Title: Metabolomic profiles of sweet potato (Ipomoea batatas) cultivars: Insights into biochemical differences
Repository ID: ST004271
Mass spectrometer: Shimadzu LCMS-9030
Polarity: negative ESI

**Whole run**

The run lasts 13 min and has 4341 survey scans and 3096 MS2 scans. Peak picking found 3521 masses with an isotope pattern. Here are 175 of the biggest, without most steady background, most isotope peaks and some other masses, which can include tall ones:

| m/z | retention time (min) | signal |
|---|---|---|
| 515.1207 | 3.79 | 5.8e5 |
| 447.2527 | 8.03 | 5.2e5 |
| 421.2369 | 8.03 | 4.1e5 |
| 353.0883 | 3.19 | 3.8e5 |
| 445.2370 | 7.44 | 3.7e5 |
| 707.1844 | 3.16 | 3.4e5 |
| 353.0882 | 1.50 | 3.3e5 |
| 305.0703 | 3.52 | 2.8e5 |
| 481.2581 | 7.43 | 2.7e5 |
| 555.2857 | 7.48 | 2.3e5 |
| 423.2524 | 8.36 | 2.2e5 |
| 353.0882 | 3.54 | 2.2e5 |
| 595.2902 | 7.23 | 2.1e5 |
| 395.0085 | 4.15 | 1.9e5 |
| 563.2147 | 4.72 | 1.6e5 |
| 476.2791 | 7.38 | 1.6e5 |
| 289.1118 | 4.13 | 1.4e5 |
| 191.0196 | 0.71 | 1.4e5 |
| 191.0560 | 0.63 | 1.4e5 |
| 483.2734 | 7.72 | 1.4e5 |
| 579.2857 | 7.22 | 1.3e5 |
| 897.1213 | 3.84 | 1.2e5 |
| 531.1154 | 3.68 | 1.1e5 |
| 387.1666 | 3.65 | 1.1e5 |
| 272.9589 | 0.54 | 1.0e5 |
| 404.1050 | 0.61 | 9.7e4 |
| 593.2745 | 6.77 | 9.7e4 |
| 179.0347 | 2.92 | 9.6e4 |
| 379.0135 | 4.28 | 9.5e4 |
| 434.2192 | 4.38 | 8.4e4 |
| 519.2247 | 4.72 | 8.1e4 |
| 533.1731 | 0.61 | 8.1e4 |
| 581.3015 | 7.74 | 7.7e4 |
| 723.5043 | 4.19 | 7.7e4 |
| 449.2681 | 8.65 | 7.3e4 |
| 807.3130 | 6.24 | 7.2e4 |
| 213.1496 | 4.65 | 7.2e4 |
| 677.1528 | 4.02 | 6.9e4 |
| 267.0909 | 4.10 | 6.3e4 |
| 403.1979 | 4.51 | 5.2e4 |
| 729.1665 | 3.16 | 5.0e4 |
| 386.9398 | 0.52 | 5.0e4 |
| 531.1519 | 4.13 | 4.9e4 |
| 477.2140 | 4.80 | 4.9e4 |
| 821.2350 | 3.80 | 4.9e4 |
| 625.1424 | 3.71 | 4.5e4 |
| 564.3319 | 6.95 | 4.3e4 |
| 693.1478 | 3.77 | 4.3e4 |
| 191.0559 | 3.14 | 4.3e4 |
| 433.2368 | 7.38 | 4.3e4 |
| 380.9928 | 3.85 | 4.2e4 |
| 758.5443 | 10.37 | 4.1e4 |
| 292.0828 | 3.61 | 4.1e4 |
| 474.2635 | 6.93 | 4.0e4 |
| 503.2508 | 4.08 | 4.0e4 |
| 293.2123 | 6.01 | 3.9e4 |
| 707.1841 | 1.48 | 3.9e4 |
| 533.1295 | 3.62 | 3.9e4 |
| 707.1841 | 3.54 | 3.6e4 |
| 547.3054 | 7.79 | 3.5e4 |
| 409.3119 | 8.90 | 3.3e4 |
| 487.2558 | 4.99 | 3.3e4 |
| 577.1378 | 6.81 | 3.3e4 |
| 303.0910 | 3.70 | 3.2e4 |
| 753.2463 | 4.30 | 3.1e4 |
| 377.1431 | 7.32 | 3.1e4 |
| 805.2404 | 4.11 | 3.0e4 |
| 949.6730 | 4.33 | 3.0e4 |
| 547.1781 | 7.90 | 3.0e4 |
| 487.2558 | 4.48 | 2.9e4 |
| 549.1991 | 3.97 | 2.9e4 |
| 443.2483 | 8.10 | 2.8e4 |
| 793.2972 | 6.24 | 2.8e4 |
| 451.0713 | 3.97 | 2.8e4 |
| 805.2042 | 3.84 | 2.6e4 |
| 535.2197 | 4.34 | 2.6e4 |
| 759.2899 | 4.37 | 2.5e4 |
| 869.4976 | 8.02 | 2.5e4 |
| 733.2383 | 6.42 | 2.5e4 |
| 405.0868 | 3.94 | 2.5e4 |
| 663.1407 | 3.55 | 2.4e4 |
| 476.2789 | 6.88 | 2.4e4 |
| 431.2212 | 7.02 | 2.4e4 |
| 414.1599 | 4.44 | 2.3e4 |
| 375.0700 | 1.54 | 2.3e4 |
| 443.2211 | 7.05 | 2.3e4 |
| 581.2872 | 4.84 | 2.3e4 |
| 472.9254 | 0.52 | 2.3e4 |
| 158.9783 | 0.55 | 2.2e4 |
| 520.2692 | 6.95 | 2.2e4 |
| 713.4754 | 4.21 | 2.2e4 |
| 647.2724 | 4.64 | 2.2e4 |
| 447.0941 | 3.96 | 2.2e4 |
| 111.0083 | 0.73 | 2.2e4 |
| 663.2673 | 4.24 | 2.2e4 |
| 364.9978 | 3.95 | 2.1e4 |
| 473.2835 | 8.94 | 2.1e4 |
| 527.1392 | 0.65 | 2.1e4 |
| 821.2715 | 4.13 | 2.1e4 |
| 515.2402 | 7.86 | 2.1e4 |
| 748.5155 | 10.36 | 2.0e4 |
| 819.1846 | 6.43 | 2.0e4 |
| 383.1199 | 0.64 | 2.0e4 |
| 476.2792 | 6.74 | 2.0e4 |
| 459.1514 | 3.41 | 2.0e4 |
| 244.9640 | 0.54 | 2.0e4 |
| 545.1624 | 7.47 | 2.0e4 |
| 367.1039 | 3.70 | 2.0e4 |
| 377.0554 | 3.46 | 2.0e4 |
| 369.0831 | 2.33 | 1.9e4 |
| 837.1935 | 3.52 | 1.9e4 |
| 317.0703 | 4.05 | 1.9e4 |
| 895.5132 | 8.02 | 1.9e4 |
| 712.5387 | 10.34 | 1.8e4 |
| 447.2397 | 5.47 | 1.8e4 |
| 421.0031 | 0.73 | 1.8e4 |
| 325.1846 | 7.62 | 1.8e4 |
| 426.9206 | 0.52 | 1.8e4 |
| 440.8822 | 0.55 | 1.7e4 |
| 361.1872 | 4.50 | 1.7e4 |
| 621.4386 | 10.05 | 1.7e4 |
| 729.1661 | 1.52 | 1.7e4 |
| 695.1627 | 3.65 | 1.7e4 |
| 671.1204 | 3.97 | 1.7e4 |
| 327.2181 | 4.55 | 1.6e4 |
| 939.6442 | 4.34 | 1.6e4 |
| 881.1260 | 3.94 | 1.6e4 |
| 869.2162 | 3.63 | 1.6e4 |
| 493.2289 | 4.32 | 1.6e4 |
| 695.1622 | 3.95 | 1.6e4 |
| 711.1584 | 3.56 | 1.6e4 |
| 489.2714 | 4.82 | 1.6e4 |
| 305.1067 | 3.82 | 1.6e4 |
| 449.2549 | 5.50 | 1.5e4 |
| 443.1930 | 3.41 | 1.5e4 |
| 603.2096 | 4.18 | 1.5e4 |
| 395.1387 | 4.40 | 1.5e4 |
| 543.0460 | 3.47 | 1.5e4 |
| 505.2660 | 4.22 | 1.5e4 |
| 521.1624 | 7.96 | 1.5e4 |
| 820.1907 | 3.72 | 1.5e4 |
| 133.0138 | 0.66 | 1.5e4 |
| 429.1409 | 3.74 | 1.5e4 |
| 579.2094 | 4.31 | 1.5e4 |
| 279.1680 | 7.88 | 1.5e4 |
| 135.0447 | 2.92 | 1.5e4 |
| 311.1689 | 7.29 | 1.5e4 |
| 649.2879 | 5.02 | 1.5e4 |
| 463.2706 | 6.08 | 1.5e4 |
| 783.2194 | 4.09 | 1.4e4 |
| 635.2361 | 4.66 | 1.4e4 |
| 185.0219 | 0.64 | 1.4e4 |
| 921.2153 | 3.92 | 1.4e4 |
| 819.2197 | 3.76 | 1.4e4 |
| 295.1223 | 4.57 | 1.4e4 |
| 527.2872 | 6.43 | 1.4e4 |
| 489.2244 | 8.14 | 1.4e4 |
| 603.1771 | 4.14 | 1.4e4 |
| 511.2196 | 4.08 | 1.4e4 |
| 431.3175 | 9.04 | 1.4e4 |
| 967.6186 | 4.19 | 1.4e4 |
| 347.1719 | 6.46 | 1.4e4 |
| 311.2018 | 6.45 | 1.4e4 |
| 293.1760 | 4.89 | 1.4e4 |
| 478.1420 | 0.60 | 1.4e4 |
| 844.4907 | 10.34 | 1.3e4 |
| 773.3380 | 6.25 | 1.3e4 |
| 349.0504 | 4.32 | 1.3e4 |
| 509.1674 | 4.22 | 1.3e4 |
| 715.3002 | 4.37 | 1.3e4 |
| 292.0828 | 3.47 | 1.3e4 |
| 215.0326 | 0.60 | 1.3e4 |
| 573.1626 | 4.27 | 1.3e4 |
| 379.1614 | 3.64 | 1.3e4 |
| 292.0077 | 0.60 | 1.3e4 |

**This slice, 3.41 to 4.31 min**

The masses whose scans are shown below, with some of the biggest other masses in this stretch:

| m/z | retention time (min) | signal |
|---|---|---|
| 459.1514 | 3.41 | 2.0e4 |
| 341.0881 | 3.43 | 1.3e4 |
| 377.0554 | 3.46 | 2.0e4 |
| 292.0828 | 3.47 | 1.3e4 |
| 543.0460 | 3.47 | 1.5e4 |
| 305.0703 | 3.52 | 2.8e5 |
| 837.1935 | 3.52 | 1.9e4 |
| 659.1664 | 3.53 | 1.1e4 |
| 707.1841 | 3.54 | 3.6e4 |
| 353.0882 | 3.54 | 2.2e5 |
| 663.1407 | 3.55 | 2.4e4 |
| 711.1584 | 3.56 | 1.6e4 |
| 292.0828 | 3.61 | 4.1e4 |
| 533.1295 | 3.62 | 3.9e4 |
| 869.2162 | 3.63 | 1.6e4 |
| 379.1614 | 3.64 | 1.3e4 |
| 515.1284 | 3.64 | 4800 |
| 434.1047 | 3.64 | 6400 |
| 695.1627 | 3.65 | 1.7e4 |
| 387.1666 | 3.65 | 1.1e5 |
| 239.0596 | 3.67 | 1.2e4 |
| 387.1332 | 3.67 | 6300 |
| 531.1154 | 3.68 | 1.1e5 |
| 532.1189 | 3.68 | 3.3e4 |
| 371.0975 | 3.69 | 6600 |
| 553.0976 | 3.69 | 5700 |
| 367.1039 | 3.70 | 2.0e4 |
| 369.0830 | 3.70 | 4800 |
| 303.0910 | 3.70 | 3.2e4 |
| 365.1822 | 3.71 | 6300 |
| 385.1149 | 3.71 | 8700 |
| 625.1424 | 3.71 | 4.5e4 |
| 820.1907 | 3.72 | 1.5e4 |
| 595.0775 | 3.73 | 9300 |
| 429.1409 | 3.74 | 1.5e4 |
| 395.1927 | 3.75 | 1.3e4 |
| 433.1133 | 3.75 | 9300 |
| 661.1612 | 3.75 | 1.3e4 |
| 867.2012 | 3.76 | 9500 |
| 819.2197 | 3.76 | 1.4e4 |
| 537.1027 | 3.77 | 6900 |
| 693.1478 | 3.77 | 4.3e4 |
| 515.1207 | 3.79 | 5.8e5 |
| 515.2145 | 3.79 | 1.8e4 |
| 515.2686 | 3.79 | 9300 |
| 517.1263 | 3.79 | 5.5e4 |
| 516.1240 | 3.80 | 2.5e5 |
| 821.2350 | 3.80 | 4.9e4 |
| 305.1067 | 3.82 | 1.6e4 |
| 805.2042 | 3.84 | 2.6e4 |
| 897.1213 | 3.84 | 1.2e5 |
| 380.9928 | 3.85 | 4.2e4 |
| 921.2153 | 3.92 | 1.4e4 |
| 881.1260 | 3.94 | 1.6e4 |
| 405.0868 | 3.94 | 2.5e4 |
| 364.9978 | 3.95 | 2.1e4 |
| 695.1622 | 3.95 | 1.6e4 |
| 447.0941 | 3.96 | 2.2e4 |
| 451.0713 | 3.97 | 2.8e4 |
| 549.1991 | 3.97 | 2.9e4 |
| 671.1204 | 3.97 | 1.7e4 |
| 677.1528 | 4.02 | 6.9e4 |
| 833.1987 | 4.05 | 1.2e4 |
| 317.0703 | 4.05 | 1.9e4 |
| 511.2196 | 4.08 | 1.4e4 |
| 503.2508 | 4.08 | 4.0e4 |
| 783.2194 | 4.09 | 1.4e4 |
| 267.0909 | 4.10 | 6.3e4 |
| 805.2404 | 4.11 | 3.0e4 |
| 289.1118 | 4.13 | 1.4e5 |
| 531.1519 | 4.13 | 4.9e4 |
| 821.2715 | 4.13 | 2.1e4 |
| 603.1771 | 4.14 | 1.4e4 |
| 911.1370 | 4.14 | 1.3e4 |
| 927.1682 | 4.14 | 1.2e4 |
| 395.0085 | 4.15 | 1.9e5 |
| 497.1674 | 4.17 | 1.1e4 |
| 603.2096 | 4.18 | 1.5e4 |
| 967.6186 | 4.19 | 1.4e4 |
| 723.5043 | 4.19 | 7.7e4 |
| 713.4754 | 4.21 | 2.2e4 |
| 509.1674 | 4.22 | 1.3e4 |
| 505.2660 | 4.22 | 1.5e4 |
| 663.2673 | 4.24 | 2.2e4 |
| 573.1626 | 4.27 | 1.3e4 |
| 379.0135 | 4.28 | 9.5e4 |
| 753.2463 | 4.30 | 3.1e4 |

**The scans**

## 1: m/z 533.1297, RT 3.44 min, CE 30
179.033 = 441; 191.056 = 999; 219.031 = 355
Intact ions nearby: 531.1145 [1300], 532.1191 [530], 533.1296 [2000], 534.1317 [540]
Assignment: C25H25O13-; most likely C25H26O13 as [M-H]-. No structure assigned. Estimated probability 0.92. Class: Organooxygen compounds. A better scan would help confirm this.
Peak assignments:
  191.056 C7H11O6-

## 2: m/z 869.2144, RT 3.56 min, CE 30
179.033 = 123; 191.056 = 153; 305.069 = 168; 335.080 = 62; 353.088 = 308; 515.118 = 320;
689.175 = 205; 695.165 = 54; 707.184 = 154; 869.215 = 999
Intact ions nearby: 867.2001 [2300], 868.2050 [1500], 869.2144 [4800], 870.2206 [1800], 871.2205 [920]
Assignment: Tentative composition C41H41O21-. Estimated probability 0.73.
Peak assignments:
  869.215 C41H41O21- (precursor)
  707.184 C32H35O18-
  515.118 C25H23O12-
  353.088 C16H17O9-
  191.056 C7H11O6-

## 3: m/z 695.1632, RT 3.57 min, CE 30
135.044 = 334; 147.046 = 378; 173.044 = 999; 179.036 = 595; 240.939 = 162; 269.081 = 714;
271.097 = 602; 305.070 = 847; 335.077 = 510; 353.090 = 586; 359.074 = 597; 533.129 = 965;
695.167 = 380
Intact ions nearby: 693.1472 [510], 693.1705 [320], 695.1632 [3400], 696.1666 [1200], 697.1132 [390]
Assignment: Ion formula C34H31O16-; adduct and structure open. A better scan would help confirm this.

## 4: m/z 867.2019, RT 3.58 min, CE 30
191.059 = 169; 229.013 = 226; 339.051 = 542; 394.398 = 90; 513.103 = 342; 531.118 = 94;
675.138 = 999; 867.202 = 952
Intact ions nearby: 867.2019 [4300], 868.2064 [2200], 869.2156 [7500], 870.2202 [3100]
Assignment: Tentative composition C41H39O21-. Estimated probability 0.60.
Peak assignments:
  867.202 C41H39O21- (precursor)
  675.138 C34H27O15-
  531.118 C18H27O18-
  513.103 C25H21O12-
  339.051 C18H11O7-

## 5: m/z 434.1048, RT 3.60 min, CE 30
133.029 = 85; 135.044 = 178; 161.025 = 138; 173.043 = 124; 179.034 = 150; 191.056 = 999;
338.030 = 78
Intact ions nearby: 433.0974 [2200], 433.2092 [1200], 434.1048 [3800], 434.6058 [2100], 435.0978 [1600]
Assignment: Formula candidates: C19H20N3O7S- 0.28. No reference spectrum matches.

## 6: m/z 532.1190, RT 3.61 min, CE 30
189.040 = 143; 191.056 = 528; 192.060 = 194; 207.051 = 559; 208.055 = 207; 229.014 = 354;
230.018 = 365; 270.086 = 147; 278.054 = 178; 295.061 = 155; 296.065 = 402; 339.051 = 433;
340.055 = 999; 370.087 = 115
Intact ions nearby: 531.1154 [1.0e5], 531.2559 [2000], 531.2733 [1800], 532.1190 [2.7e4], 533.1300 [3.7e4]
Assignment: Tentative composition C25H23O13-. What was isolated is the M+1 isotope of that ion.

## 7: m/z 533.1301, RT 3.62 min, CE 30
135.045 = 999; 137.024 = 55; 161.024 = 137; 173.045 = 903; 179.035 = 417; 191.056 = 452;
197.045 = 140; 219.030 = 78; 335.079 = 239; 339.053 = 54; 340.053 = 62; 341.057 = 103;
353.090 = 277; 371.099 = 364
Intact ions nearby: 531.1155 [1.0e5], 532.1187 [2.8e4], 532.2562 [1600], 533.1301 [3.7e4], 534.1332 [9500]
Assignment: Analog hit: 3,4-di-O-caffeoylquinic acid | O=C(C=Cc1ccc(O)c(O)c1)OC1CC(O)(C(=O)O)CC(O)C1OC(=O)C=Cc1ccc(O)c(O)c1 | [M-H]- | delta +18.0106 | +H2O. That gives C25H25O13-. The scaffold is a hypothesis.
Peak assignments:
  371.099 C16H19O10-
  197.045 C9H9O5-
  191.056 C7H11O6-
  179.035 C9H7O4-
  173.045 C7H9O5-
  161.024 C9H5O3-
  137.024 C7H5O3-
  135.045 C8H7O2-

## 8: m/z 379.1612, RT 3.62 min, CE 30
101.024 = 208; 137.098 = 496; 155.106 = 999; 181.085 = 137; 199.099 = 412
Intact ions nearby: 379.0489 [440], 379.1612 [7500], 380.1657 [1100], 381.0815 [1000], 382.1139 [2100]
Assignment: Tentative composition C16H27O10-. A better scan would help confirm this.

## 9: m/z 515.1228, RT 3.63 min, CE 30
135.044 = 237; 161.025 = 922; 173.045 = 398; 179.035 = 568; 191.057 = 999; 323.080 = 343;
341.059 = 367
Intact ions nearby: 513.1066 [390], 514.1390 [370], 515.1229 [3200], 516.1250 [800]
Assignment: Ion formula C25H23O12-; adduct and structure open. May be an in-source fragment.

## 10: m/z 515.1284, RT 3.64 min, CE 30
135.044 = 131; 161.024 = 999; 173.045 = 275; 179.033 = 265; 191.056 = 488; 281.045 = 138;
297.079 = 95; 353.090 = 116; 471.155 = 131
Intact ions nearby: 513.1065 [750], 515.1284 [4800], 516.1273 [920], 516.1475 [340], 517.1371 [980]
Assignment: Formula C17H26F2N4O10S ([M-H]-), rings plus double bonds: 6. No structure assigned.
Peak assignments:
  471.155 C16H25F2N4O10- (CS lost)
  191.056 C7H11O6-
  179.033 C10H8FS-

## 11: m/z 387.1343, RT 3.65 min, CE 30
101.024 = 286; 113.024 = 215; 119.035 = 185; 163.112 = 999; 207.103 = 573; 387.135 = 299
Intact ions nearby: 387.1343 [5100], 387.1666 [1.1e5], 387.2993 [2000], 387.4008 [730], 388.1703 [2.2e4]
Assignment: Formula candidates: C14H29O8P2- 0.74. Top candidate: [M-H]- of C14H30O8P2. If C14H29O8P2-: fragment formulas: 207.103 C12H15O3-, 163.112 C11H15O-, 119.035 C4H7O4-, 113.024 C5H5O3-, 101.024 C4H5O3-. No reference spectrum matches. The spectrum may be mixed.

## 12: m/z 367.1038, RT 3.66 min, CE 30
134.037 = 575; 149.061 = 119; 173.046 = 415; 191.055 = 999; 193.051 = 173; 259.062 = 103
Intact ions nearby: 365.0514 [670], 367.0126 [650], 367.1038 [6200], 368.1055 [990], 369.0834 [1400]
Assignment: Likely 3-O-Feruloylquinic acid, COc1cc(C=CC(=O)OC2CC(O)(C(=O)O)CC(O)C2O)ccc1O (C17H20O9, [M-H]-). Estimated probability 0.77. Class: Organooxygen compounds.
Peak assignments:
  259.062 C14H11O5-
  193.051 C10H9O4- (piece *OC(=O)C=Cc1ccc(O)c(OC)c1)
  191.055 C7H11O6- quinate
  173.046 C7H9O5- (piece *C1CC(O)(C(=O)O)CC(O)C1O)
  149.061 C9H9O2- (piece *C=Cc1ccc(O)c(OC)c1)
  134.037 C8H6O2-•
Possible structures for C17H20O9 [M-H]- (probability):
  0.77 3-O-Feruloylquinic acid, COc1cc(C=CC(=O)OC2CC(O)(C(=O)O)CC(O)C2O)ccc1O
  0.09 4-Feruloylquinic acid, COc1cc(C=CC(=O)OC2C(O)CC(O)(C(=O)O)CC2O)ccc1O
  0.14 not listed

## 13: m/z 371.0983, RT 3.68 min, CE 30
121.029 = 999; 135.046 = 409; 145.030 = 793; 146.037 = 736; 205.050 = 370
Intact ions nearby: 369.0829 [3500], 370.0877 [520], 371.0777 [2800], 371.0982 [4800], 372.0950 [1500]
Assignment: Tentative composition C16H19O10-. Estimated probability 0.80.
Peak assignments:
  205.050 C11H9O4-
  146.037 C9H6O2-•
  145.030 C9H5O2-
  135.046 C8H7O2-
  121.029 C7H5O2-

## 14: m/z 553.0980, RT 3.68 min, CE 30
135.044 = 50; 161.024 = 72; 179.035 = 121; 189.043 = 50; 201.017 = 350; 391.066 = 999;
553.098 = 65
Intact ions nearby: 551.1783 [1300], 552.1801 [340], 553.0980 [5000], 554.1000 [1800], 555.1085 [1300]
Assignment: C25H22NaO13-; most likely C25H24O13 as [M+Na-2H]-. No structure assigned. This ion alone may not settle the call. Estimated probability 0.93.
Peak assignments:
  553.098 C25H22NaO13- (precursor)
  201.017 C9H6NaO4-
  179.035 C9H7O4-
  161.024 C9H5O3-
  135.044 C8H7O2-

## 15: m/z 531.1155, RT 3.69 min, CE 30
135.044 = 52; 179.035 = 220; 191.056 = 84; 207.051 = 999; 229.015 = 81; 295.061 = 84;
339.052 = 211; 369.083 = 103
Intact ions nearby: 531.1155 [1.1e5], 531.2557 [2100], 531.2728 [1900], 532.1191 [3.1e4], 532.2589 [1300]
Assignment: Comes out with scan 14, and the two masses fit one molecule, C25H24O13, as [M+Na-2H]- there and [M-H]- here. The ion is then C25H23O13-.
Peak assignments:
  369.083 C16H17O10-
  339.052 C18H11O7-
  295.061 C17H11O5-
  207.051 C7H11O7-
  191.056 C7H11O6-
  179.035 C9H7O4-
  135.044 C8H7O2-
Possible structures for C25H24O13 [M-H]- (probability):
  0.13 O=C(C=Cc1ccc(O)c(O)c1)OOC1CC(O)(C(=O)O)CC(O)C1OC(=O)C=Cc1ccc(O)c(O)c1
  0.87 not listed

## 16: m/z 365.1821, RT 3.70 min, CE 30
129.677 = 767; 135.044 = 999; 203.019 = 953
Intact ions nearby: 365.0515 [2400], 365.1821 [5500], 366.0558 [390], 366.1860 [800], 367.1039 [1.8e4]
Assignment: Tentative composition C16H29O9-. A better scan would help confirm this. Some main peaks are unassigned, so the spectrum may be mixed.

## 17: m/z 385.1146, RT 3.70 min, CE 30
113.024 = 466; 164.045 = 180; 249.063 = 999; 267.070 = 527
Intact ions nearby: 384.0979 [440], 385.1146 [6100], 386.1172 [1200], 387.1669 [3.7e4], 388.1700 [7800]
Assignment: Tentative composition C17H21O10-. A better scan would help confirm this.

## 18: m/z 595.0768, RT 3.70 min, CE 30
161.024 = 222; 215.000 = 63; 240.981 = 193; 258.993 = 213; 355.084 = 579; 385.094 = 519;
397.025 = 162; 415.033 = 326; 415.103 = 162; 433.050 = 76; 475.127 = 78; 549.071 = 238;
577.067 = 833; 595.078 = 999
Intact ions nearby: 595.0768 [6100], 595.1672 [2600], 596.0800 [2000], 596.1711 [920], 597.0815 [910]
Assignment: Ion formula C25H23O15S-; adduct and structure open. Estimated probability 0.98. Class: Organooxygen compounds.
Peak assignments:
  595.078 C25H23O15S- (precursor)
  577.067 C25H21O14S- (H2O lost)
  549.071 C24H21O13S- (CH2O2 lost)
  415.103 C21H19O9-
  415.033 C16H15O11S-
  397.025 C12H13O15-
  385.094 C20H17O8-
  240.981 C9H5O6S-
  161.024 C9H5O3-

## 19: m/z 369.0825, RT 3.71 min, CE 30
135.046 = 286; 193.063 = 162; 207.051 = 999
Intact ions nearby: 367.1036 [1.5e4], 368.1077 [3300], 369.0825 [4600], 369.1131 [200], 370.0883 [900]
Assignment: C16H17O10-; most likely C16H18O10 as [M-H]-. No structure assigned. Estimated probability 0.72.
Peak assignments:
  207.051 C7H11O7-
  135.046 C8H7O2-
Possible structures for C16H18O10 [M-H]- (probability):
  0.35 O=C(C=Cc1ccc(O)c(O)c1)OC1CC(O)(C(=O)O)C(O)C(O)C1O
  0.65 not listed

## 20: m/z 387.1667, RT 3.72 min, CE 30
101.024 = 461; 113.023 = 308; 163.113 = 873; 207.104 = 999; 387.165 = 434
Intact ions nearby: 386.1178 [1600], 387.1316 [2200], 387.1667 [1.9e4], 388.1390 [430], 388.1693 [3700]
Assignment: C18H27O9-; most likely C18H28O9 as [M-H]-. No structure assigned. Estimated probability 1.00. Class: Fatty Acyls.
Peak assignments:
  387.165 C18H27O9- (precursor)
  163.113 C11H15O-
  113.023 C5H5O3-
  101.024 C4H5O3-
Possible structures for C18H28O9 [M-H]- (probability):
  0.07 12:4+3O fatty acyl hexoside, O=C(O)CC1CCC(=O)C1CC=CCCOC1OC(CO)C(O)C(O)C1O
  0.05 beta-Glucopyranosyl-11-hydroxyjasmonic acid, CC(C=CCC1C(=O)CCC1CC(=O)O)OC1OC(CO)C(O)C(O)C1O
  0.04 CC=CC(CC1C(=O)CCC1CC(=O)O)OC1OC(CO)C(O)C(O)C1O
  0.84 not listed

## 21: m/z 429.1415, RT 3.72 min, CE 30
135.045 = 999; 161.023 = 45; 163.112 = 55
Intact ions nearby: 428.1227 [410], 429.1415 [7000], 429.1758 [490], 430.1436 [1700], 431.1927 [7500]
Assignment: Tentatively Bungeiside C, CC(=O)c1ccc(OC2OC(COC3OCC(O)C(O)C3O)C(O)C(O)C2O)cc1 or a related isomer (C19H26O11, [M-H]-). Estimated probability 0.54.
Peak assignments:
  135.045 C8H7O2-
Possible structures for C19H26O11 [M-H]- (probability):
  0.08 Bungeiside C, CC(=O)c1ccc(OC2OC(COC3OCC(O)C(O)C3O)C(O)C(O)C2O)cc1
  0.07 CC(=O)c1ccc(OC2OC(COC3OCC(O)(CO)C3O)C(O)C(O)C2O)cc1
  0.85 not listed

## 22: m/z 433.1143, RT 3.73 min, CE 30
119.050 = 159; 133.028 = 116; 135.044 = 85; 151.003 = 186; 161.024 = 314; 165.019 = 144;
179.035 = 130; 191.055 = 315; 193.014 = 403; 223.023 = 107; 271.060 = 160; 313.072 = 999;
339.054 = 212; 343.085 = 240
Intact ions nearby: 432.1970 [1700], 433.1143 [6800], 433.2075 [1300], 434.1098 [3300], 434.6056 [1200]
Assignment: Level 3: C21H22O10 | [M-H]- | Hemiphloin or isomer | O=C1CC(c2ccc(O)cc2)Oc2cc(O)c(C3OC(CO)C(O)C(O)C3O)c(O)c21. (Phenylpropanoids and polyketides > Flavonoids).
Peak assignments:
  313.072 C17H13O6-
  271.060 C15H11O5-
  193.014 C9H5O5-
  165.019 C8H5O4-
  119.050 C8H7O-

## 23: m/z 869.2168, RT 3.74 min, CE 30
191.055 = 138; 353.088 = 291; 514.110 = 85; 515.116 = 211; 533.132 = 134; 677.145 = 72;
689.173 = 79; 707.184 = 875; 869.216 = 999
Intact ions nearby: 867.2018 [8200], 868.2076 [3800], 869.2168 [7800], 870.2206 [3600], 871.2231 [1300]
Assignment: C41H41O21-; most likely C41H42O21 as [M-H]-. No structure assigned. Estimated probability 0.81.
Peak assignments:
  869.216 C41H41O21- (precursor)
  707.184 C32H35O18-
  689.173 C32H33O17-
  533.132 C25H25O13-
  353.088 C16H17O9-
  191.055 C7H11O6-

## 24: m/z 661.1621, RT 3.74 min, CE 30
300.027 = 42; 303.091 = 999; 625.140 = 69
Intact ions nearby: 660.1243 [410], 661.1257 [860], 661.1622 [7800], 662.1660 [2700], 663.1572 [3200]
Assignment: Formula candidates: C21H34N4O18P- 0.09. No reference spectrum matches.

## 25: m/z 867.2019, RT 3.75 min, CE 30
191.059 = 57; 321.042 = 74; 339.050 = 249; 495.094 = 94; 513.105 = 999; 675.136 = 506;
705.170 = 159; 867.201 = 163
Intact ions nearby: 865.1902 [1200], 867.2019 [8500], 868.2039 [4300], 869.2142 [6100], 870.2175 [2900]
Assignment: Tentative composition C41H39O21-. Estimated probability 0.60.
Peak assignments:
  867.201 C41H39O21- (precursor)
  675.136 C34H27O15-
  513.105 C25H21O12-
  495.094 C25H19O11-
  339.050 C18H11O7-

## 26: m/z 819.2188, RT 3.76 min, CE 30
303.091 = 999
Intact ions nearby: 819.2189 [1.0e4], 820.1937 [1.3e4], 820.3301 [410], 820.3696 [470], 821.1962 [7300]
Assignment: Tentative composition C34H43O23-. A better scan would help confirm this.

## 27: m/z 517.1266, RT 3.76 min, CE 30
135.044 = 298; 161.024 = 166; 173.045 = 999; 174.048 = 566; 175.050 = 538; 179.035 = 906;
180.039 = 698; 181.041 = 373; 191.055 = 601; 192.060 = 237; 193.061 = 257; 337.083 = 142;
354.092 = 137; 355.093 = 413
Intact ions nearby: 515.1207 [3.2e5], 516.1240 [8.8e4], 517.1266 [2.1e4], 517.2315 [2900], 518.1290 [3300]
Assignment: Likely Isochlorogenic acid A, O=C(C=Cc1ccc(O)c(O)c1)OC1CC(O)(C(=O)O)CC(OC(=O)C=Cc2ccc(O)c(O)c2)C1O or a close isomer (C25H24O12, [M-H]-). What was isolated is the M+2 isotope of that ion. Estimated probability 0.87.

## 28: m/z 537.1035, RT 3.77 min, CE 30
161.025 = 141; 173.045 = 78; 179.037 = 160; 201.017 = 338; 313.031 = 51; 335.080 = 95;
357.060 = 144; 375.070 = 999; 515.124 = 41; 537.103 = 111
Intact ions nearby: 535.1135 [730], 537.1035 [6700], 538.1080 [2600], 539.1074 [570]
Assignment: Tentative composition C27H21O12-. Estimated probability 0.62.
Peak assignments:
  537.103 C27H21O12- (precursor)
  375.070 C18H15O9-
  357.060 C18H13O8-
  173.045 C7H9O5-
  161.025 C9H5O3-

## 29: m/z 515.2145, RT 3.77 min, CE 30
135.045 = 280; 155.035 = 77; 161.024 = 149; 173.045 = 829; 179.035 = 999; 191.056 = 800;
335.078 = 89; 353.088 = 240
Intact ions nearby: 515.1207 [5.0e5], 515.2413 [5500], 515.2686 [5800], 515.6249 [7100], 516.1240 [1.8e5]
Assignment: Formula candidates: C24H35O12- 0.95. Top candidate: [M-H]- of C24H36O12. If C24H35O12-: fragments: 353.088 C16H17O9-, 191.056 C7H11O6-, 179.035 C9H7O4-, 173.045 C7H9O5-, 161.024 C9H5O3-, 155.035 C7H7O4-, 135.045 C8H7O2-. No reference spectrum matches. The spectrum may be mixed.

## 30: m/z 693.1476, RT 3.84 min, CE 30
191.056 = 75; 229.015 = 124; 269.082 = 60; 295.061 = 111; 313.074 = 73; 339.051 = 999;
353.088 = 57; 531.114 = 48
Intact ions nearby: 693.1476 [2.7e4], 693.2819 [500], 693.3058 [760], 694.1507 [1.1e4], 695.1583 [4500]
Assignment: C34H29O16-; most likely C34H30O16 as [M-H]-. No structure assigned. Estimated probability 0.95.
Peak assignments:
  531.114 C25H23O13-
  353.088 C16H17O9-
  339.051 C18H11O7-
  295.061 C17H11O5-
  269.082 C16H13O4-
  191.056 C7H11O6-

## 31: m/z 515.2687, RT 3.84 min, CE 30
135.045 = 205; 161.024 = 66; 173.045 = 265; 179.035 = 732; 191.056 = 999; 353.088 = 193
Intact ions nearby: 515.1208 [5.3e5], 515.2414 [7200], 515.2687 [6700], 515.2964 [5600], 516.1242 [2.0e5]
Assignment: Likely multiply charged ion. This ion alone may not settle the call. Estimated probability 0.90. The spectrum may be mixed.

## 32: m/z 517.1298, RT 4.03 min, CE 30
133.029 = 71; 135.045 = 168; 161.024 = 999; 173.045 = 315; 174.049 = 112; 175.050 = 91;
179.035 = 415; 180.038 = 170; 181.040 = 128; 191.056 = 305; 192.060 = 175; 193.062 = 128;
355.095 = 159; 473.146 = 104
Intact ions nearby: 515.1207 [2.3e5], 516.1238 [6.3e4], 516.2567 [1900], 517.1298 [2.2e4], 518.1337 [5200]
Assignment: Tentatively Isochlorogenic acid A, O=C(C=Cc1ccc(O)c(O)c1)OC1CC(O)(C(=O)O)CC(OC(=O)C=Cc2ccc(O)c(O)c2)C1O or a related isomer (C25H24O12, [M-H]-). What was isolated is the M+2 isotope of that ion. Estimated probability 0.53.

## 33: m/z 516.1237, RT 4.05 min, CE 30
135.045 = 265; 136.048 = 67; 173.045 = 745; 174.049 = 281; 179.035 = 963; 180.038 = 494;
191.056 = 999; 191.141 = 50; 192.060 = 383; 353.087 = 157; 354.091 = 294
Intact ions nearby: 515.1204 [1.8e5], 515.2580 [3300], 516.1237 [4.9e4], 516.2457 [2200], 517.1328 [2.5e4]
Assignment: Likely 3,4-di-O-caffeoylquinic acid, O=C(C=Cc1ccc(O)c(O)c1)OC1CC(O)(C(=O)O)CC(O)C1OC(=O)C=Cc1ccc(O)c(O)c1 (C25H24O12, [M-H]-). Estimated probability 0.74. Class: Organooxygen compounds. What was isolated is the M+1 isotope of that ion.

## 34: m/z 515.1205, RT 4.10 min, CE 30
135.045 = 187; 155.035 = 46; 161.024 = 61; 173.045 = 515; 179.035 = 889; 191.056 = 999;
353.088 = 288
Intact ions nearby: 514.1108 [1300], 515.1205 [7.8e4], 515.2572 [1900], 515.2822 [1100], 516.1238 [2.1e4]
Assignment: Likely 3,4-di-O-caffeoylquinic acid, O=C(C=Cc1ccc(O)c(O)c1)OC1CC(O)(C(=O)O)CC(O)C1OC(=O)C=Cc1ccc(O)c(O)c1 (C25H24O12, [M-H]-). Estimated probability 0.70. Class: Organooxygen compounds.
Peak assignments:
  353.088 C16H17O9-
  191.056 C7H11O6- quinate
  179.035 C9H7O4- caffeate
  173.045 C7H9O5-
  161.024 C9H5O3- (piece *C(=O)C=Cc1ccc(O)c(O)c1)
  155.035 C7H7O4-
  135.045 C8H7O2- (piece *C=Cc1ccc(O)c(O)c1)
Possible structures for C25H24O12 [M-H]- (probability):
  0.70 3,4-di-O-caffeoylquinic acid, O=C(C=Cc1ccc(O)c(O)c1)OC1CC(O)(C(=O)O)CC(O)C1OC(=O)C=Cc1ccc(O)c(O)c1
  0.05 Isochlorogenic acid A, O=C(C=Cc1ccc(O)c(O)c1)OC1CC(O)(C(=O)O)CC(OC(=O)C=Cc2ccc(O)c(O)c2)C1O
  0.25 not listed

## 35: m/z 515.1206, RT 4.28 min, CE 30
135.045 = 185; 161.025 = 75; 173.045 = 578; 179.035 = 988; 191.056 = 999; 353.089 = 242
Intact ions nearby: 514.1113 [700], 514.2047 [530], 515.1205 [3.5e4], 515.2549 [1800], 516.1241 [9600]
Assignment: Likely 3,4-di-O-caffeoylquinic acid, O=C(C=Cc1ccc(O)c(O)c1)OC1CC(O)(C(=O)O)CC(O)C1OC(=O)C=Cc1ccc(O)c(O)c1 (C25H24O12, [M-H]-). Estimated probability 0.70. Class: Organooxygen compounds.
Peak assignments:
  191.056 C7H11O6- quinate
  179.035 C9H7O4- caffeate
  173.045 C7H9O5-
  161.025 C9H5O3- (piece *C(=O)C=Cc1ccc(O)c(O)c1)
  135.045 C8H7O2- (piece *C=Cc1ccc(O)c(O)c1)
Possible structures for C25H24O12 [M-H]- (probability):
  0.70 3,4-di-O-caffeoylquinic acid, O=C(C=Cc1ccc(O)c(O)c1)OC1CC(O)(C(=O)O)CC(O)C1OC(=O)C=Cc1ccc(O)c(O)c1
  0.05 Isochlorogenic acid A, O=C(C=Cc1ccc(O)c(O)c1)OC1CC(O)(C(=O)O)CC(OC(=O)C=Cc2ccc(O)c(O)c2)C1O
  0.25 not listed

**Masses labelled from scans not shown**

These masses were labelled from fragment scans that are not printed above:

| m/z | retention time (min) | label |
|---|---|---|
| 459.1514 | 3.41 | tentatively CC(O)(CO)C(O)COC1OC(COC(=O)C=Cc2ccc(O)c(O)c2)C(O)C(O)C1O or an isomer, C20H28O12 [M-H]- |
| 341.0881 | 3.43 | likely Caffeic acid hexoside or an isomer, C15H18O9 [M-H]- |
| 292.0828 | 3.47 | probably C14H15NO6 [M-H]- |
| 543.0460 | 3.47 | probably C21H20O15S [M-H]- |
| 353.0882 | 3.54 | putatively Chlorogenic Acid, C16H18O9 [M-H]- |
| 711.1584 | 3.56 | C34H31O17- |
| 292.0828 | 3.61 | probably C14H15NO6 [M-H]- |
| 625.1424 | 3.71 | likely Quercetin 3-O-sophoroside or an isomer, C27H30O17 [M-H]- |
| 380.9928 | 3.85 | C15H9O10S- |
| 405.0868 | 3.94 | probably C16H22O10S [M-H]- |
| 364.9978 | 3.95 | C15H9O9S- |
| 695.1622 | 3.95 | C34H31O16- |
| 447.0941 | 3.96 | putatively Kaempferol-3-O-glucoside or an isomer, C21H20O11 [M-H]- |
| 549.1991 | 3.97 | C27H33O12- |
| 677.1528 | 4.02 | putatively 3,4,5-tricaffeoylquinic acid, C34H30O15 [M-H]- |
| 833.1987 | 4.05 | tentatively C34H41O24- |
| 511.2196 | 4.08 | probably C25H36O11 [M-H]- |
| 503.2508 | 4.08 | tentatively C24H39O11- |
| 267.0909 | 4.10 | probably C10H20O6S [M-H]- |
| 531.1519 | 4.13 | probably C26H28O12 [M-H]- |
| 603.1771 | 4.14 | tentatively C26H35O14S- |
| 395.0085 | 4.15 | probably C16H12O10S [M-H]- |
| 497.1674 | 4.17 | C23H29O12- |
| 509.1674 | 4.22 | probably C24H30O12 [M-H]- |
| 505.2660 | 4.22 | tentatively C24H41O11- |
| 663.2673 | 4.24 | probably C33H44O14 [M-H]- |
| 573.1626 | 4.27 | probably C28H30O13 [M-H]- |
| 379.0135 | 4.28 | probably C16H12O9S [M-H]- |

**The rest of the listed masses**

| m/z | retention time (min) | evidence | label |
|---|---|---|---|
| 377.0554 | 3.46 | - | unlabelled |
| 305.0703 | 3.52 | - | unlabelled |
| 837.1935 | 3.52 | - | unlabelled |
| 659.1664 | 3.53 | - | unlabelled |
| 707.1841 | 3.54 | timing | probably [2M-H]- of the molecule that gives 353.0882 (putatively Chlorogenic Acid) |
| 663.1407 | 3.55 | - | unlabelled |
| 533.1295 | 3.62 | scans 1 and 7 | probably C25H26O13 [M-H]- |
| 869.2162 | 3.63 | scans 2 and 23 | probably C41H42O21 [M-H]- |
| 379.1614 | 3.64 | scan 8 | tentatively C16H27O10- |
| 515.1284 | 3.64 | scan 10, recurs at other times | probably C17H26F2N4O10S [M-H]- (perhaps background, or a peak's tail) |
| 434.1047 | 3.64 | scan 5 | unlabelled |
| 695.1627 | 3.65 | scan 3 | probably C34H31O16- |
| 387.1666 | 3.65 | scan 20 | probably C18H28O9 [M-H]- |
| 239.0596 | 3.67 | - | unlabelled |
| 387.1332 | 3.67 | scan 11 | unlabelled |
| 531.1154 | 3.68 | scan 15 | probably C25H24O13 [M-H]- |
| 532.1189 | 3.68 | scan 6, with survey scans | probably an isotope peak of 531.1154 |
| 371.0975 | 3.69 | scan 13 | tentatively C16H19O10- |
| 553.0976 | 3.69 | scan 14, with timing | probably [M+Na-2H]- of the molecule that gives 531.1154 (C25H24O13) |
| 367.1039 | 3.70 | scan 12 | likely 3-O-Feruloylquinic acid, C17H20O9 [M-H]- |
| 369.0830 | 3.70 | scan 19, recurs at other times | probably C16H18O10 [M-H]- (perhaps background, or a peak's tail) |
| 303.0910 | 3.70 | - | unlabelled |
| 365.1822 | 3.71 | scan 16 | tentatively C16H29O9- (the spectrum may be mixed) |
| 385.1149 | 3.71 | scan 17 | tentatively C17H21O10- |
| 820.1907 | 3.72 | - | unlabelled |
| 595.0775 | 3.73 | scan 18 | C25H23O15S- |
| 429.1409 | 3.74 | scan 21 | tentatively Bungeiside C or an isomer, C19H26O11 [M-H]- |
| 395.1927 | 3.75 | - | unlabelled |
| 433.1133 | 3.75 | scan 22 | tentatively Hemiphloin or an isomer, C21H22O10 [M-H]- |
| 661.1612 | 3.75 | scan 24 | unlabelled |
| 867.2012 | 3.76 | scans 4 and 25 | tentatively C41H39O21- |
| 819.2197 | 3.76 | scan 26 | tentatively C34H43O23- |
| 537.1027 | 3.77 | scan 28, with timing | tentatively C27H21O12-, though it may just be [M+Na-2H]- of the molecule that gives 515.1207 (likely 3,4-di-O-caffeoylquinic acid) |
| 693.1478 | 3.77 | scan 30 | probably C34H30O16 [M-H]- |
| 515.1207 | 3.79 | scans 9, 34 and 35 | likely 3,4-di-O-caffeoylquinic acid, C25H24O12 [M-H]- |
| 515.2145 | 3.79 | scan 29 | unlabelled |
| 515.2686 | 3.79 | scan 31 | probably a multiply charged ion |
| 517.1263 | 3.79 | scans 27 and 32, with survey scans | probably an isotope peak of 515.1207 |
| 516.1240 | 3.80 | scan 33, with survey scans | probably an isotope peak of 515.1207 |
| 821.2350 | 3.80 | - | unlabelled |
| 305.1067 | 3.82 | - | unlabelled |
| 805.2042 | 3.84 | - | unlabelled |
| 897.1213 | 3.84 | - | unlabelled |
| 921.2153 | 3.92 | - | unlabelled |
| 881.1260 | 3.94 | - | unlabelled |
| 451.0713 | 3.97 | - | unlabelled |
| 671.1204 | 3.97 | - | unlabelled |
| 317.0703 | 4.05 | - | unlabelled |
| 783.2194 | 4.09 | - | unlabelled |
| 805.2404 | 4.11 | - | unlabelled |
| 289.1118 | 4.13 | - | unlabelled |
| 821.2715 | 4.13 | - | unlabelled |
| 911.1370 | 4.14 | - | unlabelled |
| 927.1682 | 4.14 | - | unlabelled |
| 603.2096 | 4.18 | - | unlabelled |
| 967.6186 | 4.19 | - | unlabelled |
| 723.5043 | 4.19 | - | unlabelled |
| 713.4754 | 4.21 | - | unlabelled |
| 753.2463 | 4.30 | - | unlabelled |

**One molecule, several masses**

- At 3.54 min, 2 masses probably come from one molecule, putatively Chlorogenic Acid (C16H18O9): 353.0882 [M-H]- and 707.1841 [2M-H]-.
- At 3.68 min, 2 masses probably come from one molecule, C25H24O13: 531.1154 [M-H]- and 553.0976 [M+Na-2H]-.